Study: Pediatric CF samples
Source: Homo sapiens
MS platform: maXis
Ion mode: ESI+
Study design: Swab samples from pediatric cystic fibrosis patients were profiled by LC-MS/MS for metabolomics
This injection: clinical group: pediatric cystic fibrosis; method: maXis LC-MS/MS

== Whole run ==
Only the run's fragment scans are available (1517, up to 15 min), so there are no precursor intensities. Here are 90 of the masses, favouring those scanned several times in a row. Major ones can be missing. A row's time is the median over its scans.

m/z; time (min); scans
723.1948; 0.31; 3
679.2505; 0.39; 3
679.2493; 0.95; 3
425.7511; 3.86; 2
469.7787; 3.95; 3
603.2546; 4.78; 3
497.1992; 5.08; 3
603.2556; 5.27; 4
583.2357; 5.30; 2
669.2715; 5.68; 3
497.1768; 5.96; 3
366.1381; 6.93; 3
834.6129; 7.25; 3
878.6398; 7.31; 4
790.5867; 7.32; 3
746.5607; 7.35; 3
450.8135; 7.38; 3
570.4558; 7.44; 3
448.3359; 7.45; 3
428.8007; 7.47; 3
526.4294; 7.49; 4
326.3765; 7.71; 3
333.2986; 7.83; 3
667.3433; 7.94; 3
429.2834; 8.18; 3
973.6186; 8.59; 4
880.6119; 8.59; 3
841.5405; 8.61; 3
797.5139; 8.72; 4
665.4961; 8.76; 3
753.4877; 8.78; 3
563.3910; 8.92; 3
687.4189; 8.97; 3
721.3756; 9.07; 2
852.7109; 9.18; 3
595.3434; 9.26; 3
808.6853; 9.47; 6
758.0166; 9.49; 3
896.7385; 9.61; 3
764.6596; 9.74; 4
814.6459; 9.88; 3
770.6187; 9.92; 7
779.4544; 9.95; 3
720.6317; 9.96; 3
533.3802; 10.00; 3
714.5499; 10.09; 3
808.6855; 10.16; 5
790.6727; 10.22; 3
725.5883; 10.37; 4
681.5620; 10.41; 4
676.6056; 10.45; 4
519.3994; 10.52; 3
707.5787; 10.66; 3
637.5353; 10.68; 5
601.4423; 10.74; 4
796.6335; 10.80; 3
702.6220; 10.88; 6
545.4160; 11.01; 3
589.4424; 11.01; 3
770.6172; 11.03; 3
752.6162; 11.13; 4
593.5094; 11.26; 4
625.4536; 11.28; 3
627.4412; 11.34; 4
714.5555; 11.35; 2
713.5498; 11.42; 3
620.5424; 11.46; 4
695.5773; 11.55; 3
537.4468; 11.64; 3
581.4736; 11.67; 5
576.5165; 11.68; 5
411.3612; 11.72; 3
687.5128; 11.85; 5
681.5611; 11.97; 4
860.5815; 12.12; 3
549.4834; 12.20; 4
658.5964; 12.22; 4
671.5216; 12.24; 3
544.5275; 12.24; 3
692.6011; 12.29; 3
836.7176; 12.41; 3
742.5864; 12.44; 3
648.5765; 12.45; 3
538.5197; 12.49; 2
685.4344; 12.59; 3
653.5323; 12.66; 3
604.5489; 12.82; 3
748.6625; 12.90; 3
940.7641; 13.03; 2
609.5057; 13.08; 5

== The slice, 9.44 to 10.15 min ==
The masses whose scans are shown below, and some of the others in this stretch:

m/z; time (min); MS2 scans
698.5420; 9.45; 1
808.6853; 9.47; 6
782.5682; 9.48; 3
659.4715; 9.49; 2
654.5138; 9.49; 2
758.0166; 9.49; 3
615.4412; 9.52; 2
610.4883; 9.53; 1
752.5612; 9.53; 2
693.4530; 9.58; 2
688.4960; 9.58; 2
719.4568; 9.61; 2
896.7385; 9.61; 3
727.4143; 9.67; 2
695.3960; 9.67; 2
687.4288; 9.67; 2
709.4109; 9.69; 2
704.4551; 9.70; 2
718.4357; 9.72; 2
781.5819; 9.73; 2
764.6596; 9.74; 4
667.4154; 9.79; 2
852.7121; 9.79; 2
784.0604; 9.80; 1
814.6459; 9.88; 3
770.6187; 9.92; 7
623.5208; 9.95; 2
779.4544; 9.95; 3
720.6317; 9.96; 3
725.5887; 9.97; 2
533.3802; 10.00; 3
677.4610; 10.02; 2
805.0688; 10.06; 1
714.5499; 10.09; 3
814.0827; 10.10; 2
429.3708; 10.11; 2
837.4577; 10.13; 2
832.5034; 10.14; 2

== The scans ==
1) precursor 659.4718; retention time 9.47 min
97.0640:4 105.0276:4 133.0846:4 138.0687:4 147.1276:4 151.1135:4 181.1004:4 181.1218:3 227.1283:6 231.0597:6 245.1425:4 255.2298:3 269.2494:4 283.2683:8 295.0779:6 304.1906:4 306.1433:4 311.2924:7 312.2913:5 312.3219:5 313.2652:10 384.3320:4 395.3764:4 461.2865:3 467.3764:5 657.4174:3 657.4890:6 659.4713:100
Tentative composition C34H68NaO10+. This ion alone may not settle the call.

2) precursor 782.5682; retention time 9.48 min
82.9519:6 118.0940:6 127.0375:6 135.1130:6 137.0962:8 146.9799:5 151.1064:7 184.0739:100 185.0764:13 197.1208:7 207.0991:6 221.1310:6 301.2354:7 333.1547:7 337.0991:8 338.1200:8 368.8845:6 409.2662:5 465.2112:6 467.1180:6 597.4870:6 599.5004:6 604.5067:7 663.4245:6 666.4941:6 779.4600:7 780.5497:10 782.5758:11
Tentative composition C44H81NO8P+.

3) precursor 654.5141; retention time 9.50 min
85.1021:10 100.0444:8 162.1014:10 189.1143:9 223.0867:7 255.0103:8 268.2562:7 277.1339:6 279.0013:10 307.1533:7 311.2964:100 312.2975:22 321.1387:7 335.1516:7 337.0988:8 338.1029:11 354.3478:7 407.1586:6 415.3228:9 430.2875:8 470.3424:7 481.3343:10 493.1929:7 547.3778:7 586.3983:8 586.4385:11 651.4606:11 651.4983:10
Tentative composition C34H72NO10+.

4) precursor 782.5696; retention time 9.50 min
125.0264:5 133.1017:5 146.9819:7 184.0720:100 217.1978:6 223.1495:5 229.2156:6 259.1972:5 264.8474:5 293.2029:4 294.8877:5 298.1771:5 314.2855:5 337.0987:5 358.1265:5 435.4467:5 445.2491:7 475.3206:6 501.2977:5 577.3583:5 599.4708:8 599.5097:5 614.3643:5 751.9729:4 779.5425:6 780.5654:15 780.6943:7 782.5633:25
A weak lead: PC 36:4, C44H80NO8P, [M+H]+. This scan alone may not settle the call. Confidence 0.70.
Peaks:
- 133.1017 C10H13+
- 184.0720 C5H15NO4P+
- 229.2156 C14H29O2+
- 298.1771 C12H29NO5P+
- 501.2977 C26H46O7P+
- 782.5633 C44H81NO8P+ (precursor)

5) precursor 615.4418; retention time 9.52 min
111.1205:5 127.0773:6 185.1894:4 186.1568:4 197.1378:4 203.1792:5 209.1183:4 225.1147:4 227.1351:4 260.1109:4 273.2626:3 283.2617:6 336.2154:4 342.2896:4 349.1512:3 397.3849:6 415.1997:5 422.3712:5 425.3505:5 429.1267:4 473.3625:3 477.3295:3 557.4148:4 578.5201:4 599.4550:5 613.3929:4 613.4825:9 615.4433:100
Tentative composition C32H64NaO9+. This ion alone may not settle the call.

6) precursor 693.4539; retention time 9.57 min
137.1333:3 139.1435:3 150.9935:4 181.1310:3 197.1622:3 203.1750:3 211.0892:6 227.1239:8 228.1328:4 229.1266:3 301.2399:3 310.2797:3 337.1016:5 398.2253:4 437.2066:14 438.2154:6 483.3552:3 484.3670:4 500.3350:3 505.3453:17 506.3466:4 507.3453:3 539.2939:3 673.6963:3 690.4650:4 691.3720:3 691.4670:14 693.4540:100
The ion is C37H66NaO10+. This scan alone may not settle the call.

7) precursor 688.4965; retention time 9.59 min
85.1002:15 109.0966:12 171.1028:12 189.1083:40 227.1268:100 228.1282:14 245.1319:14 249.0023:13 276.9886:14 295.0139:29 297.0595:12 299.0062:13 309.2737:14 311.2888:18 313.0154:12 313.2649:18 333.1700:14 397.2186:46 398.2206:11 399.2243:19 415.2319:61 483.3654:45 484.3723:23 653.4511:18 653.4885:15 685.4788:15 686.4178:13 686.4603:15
The ion is C37H70NO10+. This scan alone may not settle the call.

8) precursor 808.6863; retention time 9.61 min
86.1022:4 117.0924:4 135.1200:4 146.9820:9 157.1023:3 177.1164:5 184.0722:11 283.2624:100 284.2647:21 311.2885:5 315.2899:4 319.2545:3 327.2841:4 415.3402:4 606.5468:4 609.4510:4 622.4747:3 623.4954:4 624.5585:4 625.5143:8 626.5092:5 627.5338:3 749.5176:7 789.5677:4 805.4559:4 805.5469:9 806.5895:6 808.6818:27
Tentatively CCCCCCCCCCCCCCCC(=O)OCCOCCOCCOCCOCCOCCOCCOCCOCCCCCCCCCCCCC or a related isomer (C45H90O10, [M+NH4]+). This scan alone may not settle the call. Confidence 0.64.
Peaks:
- 283.2624 C18H35O2+
- 315.2899 C19H39O3+
- 808.6818 C45H94NO10+ (precursor)

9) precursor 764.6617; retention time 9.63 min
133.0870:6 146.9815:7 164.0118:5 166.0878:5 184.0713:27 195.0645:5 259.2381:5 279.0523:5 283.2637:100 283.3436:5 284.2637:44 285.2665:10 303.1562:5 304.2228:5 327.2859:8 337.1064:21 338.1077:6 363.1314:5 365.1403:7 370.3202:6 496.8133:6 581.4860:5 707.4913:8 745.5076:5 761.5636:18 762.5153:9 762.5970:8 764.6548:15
Tentative composition C43H90NO9+. This scan alone may not settle the call.

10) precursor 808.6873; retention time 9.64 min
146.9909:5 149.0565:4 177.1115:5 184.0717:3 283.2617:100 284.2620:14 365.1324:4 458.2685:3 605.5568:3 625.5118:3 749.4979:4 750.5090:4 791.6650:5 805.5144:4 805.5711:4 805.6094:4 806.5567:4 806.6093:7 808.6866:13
Tentatively CCCCCCCCCCCCCCCC(=O)OCCOCCOCCOCCOCCOCCOCCOCCOCCCCCCCCCCCCC or a related isomer (C45H90O10, [M+NH4]+). This scan alone may not settle the call. Confidence 0.66.
Peaks:
- 283.2617 C18H35O2+
- 808.6866 C45H94NO10+ (precursor)

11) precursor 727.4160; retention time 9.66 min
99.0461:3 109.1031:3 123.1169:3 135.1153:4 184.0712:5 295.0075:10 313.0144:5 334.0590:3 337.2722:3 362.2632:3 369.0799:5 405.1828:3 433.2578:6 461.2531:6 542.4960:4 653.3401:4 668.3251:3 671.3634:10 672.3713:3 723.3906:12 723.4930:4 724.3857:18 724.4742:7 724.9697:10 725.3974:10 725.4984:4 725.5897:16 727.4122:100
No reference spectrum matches. Formula: undetermined. Fragments with one fitting formula: 123.1169 C9H15+.

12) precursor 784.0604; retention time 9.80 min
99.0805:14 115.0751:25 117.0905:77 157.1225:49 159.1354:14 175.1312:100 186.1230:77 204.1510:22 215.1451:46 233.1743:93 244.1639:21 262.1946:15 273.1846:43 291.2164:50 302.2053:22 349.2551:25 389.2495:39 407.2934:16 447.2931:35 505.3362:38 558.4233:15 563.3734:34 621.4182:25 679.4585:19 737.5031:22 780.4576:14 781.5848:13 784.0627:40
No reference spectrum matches. Formula: undetermined. Fragments with one fitting formula: 157.1225 C9H17O2+, 115.0751 C6H11O2+, 99.0805 C6H11O+.

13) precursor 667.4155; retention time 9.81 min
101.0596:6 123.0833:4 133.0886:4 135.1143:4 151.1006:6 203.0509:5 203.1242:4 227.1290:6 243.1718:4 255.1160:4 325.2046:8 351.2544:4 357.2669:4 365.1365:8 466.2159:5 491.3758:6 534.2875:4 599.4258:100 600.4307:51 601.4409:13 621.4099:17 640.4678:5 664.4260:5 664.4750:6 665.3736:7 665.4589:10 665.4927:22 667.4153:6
Tentative composition C38H60NaO8+. This scan alone may not settle the call. Confidence 0.79.
Peaks:
- 101.0596 C5H9O2+
- 255.1160 C20H15+
- 621.4099 C37H58NaO6+ (loss of CH2O2)
- 667.4153 C38H60NaO8+ (precursor)

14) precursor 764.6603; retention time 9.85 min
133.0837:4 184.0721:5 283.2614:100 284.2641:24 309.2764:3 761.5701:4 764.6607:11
Tentatively CCCCCCCCCCCCCCCC(=O)OCCOCCOCCOCCOCCOCCOCCOCCCCCCCCCCCCC or a related isomer (C43H86O9, [M+NH4]+). Confidence 0.52.
Peaks:
- 283.2614 C18H35O2+
- 764.6607 C43H90NO9+ (precursor)

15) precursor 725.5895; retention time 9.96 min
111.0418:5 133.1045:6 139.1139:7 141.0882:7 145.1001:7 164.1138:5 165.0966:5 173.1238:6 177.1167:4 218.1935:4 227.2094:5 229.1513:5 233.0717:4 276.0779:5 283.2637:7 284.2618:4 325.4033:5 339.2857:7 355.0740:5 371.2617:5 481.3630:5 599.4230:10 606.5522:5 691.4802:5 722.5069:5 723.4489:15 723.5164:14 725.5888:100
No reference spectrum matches. Formula: undetermined. Fragments with one fitting formula: 145.1001 C11H13+.

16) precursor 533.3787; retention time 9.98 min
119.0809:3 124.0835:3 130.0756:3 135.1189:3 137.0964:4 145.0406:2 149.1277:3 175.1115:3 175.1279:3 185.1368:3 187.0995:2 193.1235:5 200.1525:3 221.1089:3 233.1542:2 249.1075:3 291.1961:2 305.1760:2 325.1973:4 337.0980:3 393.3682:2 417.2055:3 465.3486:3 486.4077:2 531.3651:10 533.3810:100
Tentative composition C30H54NaO6+. This ion alone may not settle the call.

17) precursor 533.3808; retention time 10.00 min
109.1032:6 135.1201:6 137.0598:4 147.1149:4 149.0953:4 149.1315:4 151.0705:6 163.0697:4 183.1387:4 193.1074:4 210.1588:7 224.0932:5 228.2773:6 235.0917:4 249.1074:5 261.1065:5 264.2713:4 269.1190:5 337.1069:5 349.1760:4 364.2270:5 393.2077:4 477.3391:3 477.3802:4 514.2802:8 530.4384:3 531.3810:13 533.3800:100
Tentative composition C30H54NaO6+. This ion alone may not settle the call.

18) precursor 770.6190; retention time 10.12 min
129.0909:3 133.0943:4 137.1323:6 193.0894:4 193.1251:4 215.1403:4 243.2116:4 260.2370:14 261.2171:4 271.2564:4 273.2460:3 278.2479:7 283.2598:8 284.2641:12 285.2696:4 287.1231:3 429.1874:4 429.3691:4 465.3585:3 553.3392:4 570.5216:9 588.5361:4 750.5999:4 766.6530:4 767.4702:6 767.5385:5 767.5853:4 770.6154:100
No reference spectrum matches. Formula: undetermined. Fragments with one fitting formula: 137.1323 C10H17+, 129.0909 C7H13O2+.

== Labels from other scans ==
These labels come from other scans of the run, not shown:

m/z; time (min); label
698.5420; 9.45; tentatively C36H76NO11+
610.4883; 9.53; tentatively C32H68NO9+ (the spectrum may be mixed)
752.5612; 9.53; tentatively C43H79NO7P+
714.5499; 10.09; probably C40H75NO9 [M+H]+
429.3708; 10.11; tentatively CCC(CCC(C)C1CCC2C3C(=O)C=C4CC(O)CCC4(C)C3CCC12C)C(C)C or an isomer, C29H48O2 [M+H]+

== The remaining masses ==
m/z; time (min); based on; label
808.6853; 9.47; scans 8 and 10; tentatively CCCCCCCCCCCCCCCC(=O)OCCOCCOCCOCCOCCOCCOCCOCCOCCCCCCCCCCCCC or an isomer, C45H90O10 [M+NH4]+, usually a lab contaminant
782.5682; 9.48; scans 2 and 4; tentatively PC 36:4, C44H80NO8P [M+H]+
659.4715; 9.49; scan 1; tentatively C34H68NaO10+
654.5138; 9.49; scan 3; tentatively C34H72NO10+
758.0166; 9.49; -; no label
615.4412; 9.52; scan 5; tentatively C32H64NaO9+
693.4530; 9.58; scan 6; probably C37H66NaO10+
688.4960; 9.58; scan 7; probably C37H70NO10+
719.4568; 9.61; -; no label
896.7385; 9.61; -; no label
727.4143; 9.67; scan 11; no label
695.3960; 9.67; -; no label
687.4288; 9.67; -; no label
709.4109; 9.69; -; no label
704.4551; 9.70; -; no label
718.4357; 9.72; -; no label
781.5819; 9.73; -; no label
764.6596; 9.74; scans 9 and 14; tentatively CCCCCCCCCCCCCCCC(=O)OCCOCCOCCOCCOCCOCCOCCOCCCCCCCCCCCCC or an isomer, C43H86O9 [M+NH4]+, usually a lab contaminant
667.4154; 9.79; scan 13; tentatively C38H60NaO8+
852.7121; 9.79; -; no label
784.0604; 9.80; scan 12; no label
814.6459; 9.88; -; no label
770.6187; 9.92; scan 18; no label
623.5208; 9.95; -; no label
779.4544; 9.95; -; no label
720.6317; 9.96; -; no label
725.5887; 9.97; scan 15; no label
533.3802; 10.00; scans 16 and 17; tentatively C30H54NaO6+
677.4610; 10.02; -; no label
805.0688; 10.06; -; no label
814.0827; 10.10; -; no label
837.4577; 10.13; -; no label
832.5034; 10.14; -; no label